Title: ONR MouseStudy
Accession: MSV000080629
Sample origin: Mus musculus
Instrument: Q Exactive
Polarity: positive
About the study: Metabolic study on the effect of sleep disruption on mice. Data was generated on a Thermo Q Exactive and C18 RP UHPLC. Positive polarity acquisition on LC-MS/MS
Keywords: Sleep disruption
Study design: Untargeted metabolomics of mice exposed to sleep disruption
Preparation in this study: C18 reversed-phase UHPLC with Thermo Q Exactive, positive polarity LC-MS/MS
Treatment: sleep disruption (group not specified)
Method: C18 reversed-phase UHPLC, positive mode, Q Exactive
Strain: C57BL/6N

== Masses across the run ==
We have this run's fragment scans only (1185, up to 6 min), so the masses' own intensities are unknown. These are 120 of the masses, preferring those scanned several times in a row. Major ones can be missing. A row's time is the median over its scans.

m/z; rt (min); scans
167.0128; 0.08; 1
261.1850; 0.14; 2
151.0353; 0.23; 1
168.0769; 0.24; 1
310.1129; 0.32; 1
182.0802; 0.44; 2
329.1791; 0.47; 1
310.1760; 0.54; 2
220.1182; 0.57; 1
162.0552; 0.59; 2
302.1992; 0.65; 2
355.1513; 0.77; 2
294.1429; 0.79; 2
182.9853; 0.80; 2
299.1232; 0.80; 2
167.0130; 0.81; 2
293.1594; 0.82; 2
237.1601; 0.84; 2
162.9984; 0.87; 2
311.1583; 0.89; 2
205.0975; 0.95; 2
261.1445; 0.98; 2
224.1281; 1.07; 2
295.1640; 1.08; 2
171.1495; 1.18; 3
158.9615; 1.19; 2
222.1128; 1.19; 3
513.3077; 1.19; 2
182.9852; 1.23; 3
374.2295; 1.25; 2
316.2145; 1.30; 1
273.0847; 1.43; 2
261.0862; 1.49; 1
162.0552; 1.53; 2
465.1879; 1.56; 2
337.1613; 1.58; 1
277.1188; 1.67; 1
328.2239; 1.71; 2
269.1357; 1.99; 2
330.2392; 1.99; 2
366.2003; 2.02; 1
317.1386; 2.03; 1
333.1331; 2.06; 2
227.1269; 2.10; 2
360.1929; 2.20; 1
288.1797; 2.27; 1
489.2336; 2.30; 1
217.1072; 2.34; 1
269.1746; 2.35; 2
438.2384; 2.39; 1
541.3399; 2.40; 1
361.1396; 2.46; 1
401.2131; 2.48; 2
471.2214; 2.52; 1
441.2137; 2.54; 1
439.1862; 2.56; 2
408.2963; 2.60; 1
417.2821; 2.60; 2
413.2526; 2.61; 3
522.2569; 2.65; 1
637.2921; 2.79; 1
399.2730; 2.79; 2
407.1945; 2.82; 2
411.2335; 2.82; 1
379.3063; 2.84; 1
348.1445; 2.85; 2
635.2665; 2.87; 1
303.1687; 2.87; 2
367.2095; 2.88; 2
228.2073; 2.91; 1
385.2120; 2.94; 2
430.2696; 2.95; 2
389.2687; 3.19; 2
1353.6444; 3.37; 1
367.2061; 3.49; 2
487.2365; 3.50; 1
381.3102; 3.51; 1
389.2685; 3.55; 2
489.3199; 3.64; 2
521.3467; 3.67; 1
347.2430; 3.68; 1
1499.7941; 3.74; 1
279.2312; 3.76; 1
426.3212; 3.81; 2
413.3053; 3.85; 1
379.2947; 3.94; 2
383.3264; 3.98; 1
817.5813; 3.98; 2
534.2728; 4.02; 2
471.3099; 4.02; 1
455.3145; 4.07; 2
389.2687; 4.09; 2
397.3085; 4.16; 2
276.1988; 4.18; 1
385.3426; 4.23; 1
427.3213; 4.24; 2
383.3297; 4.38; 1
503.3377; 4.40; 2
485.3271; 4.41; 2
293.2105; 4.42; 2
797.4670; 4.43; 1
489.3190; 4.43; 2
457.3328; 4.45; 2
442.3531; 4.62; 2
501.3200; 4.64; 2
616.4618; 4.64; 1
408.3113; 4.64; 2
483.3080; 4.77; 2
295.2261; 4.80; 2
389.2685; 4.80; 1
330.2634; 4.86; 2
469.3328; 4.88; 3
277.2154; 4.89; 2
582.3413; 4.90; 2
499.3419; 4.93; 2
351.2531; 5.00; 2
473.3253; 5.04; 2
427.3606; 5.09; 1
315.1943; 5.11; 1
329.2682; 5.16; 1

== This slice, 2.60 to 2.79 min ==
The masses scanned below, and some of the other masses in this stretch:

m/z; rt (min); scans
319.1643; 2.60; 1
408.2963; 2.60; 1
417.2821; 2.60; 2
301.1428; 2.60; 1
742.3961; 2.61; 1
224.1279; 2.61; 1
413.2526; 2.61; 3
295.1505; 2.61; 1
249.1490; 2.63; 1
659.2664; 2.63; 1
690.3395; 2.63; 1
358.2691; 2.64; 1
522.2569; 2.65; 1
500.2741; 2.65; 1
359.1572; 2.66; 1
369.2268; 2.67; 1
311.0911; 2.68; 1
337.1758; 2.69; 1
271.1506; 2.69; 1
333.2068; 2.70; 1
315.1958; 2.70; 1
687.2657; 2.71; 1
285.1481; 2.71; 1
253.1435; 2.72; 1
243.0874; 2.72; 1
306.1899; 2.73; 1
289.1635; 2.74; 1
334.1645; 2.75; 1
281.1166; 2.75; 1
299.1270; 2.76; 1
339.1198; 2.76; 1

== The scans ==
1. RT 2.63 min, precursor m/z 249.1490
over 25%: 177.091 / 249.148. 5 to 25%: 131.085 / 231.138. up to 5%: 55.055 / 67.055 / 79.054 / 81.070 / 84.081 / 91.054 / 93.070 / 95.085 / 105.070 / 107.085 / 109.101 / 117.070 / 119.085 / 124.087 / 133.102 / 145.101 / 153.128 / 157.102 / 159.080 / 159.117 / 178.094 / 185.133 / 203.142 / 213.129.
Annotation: Fragment formulas: 231.138 C15H19O2+, 177.091 C11H13O2+, 131.085 C10H11+, 109.101 C8H13+, 105.070 C8H9+, 67.055 C5H7+. Composition C15H21O3+; not identified further.

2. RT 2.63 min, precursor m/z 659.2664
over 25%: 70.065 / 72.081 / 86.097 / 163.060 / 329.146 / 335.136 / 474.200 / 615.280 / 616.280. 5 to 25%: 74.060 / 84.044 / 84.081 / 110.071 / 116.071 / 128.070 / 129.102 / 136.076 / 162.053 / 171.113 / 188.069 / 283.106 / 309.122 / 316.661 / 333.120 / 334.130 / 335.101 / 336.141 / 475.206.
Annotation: Assigned ions: 615.280 C32H40N4NaO7+, 163.060 C6H11O5+. Tentative composition C33H40N4NaO9+.

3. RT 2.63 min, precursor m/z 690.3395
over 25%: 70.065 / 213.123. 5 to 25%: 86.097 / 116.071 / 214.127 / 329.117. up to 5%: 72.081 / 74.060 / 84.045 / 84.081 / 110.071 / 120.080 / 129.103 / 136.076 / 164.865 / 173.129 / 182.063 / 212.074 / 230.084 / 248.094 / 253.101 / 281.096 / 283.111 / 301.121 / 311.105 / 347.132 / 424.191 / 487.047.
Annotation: Assigned product ions: 213.123 C10H17N2O3+, 70.065 C4H8N+. Composition C30H52N5O11S+; not identified further.

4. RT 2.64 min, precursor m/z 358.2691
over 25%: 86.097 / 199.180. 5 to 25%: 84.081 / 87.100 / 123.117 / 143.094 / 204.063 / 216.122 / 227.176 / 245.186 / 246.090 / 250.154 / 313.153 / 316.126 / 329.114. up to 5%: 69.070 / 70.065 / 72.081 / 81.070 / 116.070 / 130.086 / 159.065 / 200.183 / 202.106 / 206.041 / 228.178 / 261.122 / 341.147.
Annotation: Peaks explained: 227.176 C12H23N2O2+, 199.180 C11H23N2O+, 86.097 C5H12N+. [M+H]+ of C18H35N3O4; a weak lead is Leu-Leu-Ile, CCC(C)C(NC(=O)C(CC(C)C)NC(=O)C(N)CC(C)C)C(=O)O or something close to it.

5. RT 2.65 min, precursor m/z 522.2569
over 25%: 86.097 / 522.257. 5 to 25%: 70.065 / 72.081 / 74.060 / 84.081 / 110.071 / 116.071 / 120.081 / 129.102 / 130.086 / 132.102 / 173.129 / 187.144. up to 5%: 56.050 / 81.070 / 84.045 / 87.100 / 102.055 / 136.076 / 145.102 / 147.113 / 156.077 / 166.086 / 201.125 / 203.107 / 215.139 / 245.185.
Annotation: Tentative composition C27H37N3NaO6+. Another ion of the same compound would help confirm this.

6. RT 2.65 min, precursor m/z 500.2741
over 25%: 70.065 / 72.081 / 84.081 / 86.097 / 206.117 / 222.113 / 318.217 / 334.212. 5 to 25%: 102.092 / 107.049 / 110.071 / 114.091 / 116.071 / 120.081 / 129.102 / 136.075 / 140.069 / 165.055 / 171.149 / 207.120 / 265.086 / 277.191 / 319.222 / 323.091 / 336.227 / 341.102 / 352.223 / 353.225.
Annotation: Peaks explained: 318.217 C18H28N3O2+, 206.117 C12H16NO2+. Tentative composition C27H38N3O6+.
Possible structures for C27H37N3O6 [M+H]+ (probability): CC(=O)NCCCCN(CCCNC(=O)CCc1ccc(O)cc1)C(=O)CCc1ccc(O)c(O)c1 (in silico), p=0.12; other, p=0.88

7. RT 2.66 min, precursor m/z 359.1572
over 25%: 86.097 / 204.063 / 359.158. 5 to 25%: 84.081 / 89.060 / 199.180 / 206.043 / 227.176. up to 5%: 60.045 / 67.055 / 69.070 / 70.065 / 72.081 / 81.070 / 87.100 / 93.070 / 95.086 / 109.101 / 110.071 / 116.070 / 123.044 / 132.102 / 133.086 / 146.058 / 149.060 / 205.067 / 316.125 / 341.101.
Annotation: C17H24N2NaO5+; most likely C17H24N2O5 as [M+Na]+. No structure assigned.

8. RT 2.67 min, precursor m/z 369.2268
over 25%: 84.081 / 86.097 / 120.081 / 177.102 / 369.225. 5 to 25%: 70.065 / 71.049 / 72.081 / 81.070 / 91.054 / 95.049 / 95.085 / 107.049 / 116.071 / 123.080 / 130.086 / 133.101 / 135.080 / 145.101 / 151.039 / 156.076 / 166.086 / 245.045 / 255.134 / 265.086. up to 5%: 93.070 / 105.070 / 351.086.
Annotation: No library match. No formula scored well. Small ions: 120.081 C8H10N+, 95.085 C7H11+, 86.097 C5H12N+, 84.081 C5H10N+, 70.065 C4H8N+. Commonly read as 120.081 (phenylalanine immonium), 86.097 (leucine or isoleucine immonium), 84.081 (lysine or pipecolate immonium), though other structures fit.

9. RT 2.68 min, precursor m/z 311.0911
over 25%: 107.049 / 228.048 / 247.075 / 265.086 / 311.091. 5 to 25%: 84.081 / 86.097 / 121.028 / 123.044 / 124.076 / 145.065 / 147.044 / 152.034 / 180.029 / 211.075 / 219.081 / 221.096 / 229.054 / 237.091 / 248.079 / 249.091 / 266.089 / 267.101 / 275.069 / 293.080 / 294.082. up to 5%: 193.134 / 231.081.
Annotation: Assigned product ions: 293.080 C18H13O4+, 265.086 C17H13O3+, 249.091 C17H13O2+, 247.075 C17H11O2+, 221.096 C16H13O+, 107.049 C7H7O+. Composition C18H15O5+; not identified further.

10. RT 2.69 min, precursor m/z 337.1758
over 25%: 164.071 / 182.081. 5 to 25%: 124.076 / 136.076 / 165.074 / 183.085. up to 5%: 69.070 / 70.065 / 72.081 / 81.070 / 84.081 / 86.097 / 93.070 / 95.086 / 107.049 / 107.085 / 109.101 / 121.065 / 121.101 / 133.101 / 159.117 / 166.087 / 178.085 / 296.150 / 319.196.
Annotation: Comes out with scan 7, and the two masses fit one molecule, C17H24N2O5, as [M+Na]+ there and [M+H]+ here. That would make the ion C17H25N2O5+.

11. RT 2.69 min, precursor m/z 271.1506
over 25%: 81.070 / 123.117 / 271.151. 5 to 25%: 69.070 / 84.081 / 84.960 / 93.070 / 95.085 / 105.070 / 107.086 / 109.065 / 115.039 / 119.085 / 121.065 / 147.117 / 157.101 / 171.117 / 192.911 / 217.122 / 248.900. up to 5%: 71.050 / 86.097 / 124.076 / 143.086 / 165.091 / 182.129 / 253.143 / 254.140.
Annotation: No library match. Candidate ion formulas, none certain: C9H23N2O7+, score 0.61. The first would be C9H22N2O7 as [M+H]+. Assuming C9H23N2O7+: fragments: 95.085 C7H11+, 84.081 C5H10N+, 81.070 C6H9+.

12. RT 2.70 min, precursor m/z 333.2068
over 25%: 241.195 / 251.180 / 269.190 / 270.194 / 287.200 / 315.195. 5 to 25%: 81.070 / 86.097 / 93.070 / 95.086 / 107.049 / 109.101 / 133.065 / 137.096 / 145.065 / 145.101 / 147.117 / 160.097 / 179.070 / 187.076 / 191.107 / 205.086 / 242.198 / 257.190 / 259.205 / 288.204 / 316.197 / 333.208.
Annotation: Peaks explained: 287.200 C19H27O2+, 269.190 C19H25O+. Precursor ion composition C20H29O4+; no structure assigned.

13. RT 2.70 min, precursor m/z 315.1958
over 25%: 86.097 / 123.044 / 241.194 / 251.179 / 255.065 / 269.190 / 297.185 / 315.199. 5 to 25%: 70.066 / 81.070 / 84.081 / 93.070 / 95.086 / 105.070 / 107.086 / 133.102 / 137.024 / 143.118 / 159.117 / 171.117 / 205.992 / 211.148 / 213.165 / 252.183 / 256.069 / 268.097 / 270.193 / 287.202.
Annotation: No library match. No formula scored well. Losses from the precursor: H2O to 297.185, CH2O2 to 269.190, CH2O2 + H2O to 251.179, C2H2O3 to 241.194. Small ions: 107.086 C8H11+, 95.086 C7H11+, 86.097 C5H12N+, 84.081 C5H10N+, 70.066 C4H8N+. Commonly read as 86.097 (leucine or isoleucine immonium), though other structures fit.

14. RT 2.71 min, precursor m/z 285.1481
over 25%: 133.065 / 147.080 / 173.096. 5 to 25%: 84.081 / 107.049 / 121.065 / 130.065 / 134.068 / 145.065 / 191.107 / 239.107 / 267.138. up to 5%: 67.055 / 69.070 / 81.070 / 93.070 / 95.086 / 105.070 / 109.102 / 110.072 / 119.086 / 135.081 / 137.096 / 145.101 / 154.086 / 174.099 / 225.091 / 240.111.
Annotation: Fragment formulas: 239.107 C16H15O2+, 173.096 C12H13O+, 147.080 C10H11O+, 133.065 C9H9O+. Composition C18H21O3+; not identified further.

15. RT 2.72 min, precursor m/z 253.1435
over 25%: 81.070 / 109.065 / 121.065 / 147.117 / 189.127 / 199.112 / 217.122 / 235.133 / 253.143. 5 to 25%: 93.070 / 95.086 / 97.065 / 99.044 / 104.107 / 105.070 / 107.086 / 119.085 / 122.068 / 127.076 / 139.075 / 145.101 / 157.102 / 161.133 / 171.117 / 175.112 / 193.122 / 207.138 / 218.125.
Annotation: Fragment formulas: 235.133 C14H19O3+, 217.122 C14H17O2+, 199.112 C14H15O+, 121.065 C8H9O+, 109.065 C7H9O+, 81.070 C6H9+. Composition C14H21O4+; not identified further.

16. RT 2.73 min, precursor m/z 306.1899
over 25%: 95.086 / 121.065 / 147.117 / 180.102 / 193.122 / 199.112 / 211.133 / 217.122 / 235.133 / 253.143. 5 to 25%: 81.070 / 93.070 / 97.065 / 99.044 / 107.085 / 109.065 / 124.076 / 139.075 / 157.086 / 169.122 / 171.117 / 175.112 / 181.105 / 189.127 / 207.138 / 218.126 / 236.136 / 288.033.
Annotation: Peaks explained: 253.143 C14H21O4+, 235.133 C14H19O3+, 217.122 C14H17O2+, 211.133 C12H19O3+, 193.122 C12H17O2+, 121.065 C8H9O+. C14H28NO6+; most likely C14H24O6 as [M+NH4]+. No structure assigned.
Possible structures for C14H24O6 [M+NH4]+ (probability): 3,10-dihydroxy-4,9-dimethyldodec-6-enedioic acid, CC(CC=CCC(C)C(O)CC(=O)O)C(O)CC(=O)O, p=0.29; other, p=0.71

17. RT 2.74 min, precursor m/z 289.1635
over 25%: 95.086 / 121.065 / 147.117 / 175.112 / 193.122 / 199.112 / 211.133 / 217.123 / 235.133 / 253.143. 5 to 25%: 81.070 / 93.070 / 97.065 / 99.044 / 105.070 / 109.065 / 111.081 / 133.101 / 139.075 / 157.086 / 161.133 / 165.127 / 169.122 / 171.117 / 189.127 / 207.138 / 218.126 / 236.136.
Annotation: Elutes with scan 16, and together they fit one molecule, C14H24O6, as [M+NH4]+ there and [M+H]+ here. So this ion is probably C14H25O6+.
Possible structures for C14H24O6 [M+H]+ (probability): 3,10-dihydroxy-4,9-dimethyldodec-6-enedioic acid, CC(CC=CCC(C)C(O)CC(=O)O)C(O)CC(=O)O, p=0.30; other, p=0.70

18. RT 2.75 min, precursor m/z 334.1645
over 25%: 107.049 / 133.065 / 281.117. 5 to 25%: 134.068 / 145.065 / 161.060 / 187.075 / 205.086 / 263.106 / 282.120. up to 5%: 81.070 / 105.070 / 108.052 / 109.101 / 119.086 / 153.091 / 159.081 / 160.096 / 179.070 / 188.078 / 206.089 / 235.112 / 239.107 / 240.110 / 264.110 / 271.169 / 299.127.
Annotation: Peaks explained: 281.117 C18H17O3+, 133.065 C9H9O+, 107.049 C7H7O+. C18H24NO5+; most likely C18H20O5 as [M+NH4]+. No structure assigned.

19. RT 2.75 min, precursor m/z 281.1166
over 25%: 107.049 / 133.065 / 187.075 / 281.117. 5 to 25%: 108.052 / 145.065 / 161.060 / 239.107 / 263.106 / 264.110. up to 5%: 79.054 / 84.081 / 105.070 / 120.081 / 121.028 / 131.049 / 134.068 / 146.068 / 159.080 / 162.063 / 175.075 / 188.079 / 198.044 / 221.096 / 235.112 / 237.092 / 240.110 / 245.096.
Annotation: Appears at about the same time as scan 18, and the two masses fit one molecule, C18H20O5, as [M+NH4]+ there and [M+H-2H2O]+ here. So this ion is probably C18H17O3+.

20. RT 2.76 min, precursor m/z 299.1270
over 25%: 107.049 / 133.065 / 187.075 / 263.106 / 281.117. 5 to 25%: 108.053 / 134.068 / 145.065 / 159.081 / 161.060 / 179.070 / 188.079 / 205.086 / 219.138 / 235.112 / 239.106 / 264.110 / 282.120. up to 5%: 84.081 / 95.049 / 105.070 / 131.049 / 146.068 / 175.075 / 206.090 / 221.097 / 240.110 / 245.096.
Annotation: Comes out with scan 18, and together they fit one molecule, C18H20O5, as [M+NH4]+ there and [M+H-H2O]+ here. Going by this scan only: Neutral losses: H2O (water) to 281.117. Level 3: C18H18O4 | [M+H]+ | Enterolactone or isomer | C(c1cccc(O)c1)C1COC(=O)C1Cc1cccc(O)c1

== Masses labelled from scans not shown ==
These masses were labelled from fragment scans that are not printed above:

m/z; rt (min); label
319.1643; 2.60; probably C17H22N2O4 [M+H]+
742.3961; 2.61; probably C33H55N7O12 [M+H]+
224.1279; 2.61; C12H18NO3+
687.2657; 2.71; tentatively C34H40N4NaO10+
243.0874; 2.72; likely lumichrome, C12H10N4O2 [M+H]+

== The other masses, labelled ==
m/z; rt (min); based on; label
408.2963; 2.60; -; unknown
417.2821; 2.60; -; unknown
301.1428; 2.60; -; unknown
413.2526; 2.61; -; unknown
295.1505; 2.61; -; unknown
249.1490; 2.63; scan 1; C15H21O3+
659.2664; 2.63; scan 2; tentatively C33H40N4NaO9+
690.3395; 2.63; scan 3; C30H52N5O11S+
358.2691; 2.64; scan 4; tentatively Leu-Leu-Ile or an isomer, C18H35N3O4 [M+H]+
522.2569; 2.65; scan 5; tentatively C27H37N3NaO6+
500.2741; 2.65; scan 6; tentatively C27H38N3O6+
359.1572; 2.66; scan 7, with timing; probably [M+Na]+ of the molecule that gives 337.1758 (C17H24N2O5)
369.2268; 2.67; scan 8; unknown
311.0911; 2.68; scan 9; C18H15O5+
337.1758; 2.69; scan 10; probably C17H24N2O5 [M+H]+
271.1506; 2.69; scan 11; unknown
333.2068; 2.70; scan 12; C20H29O4+
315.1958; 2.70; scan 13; unknown
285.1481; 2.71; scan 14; C18H21O3+
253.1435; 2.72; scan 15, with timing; probably [M+H-2H2O]+ of the molecule that gives 289.1635 (C14H24O6)
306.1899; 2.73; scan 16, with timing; probably [M+NH4]+ of the molecule that gives 289.1635 (C14H24O6)
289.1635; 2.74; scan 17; probably C14H24O6 [M+H]+
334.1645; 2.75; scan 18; probably C18H20O5 [M+NH4]+
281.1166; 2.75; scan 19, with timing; probably [M+H-H2O]+ of the molecule that gives 299.1270 (tentatively Enterolactone or an isomer)
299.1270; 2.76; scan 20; tentatively Enterolactone or an isomer, C18H18O4 [M+H]+
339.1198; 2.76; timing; probably [M+Na]+ of the molecule that gives 334.1645 (C18H20O5)

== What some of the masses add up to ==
- At 2.69 min, 2 masses probably come from one molecule, C17H24N2O5: 337.1758 [M+H]+ and 359.1572 [M+Na]+.
- At 2.74 min, 3 masses probably come from one molecule, C14H24O6: 289.1635 [M+H]+, 306.1899 [M+NH4]+ and 253.1435 [M+H-2H2O]+.
- At 2.75 min, 2 masses probably come from one molecule, C18H20O5: 334.1645 [M+NH4]+ and 339.1198 [M+Na]+.
- At 2.76 min, 2 masses probably come from one molecule, tentatively Enterolactone or an isomer (C18H18O4): 299.1270 [M+H]+ and 281.1166 [M+H-H2O]+.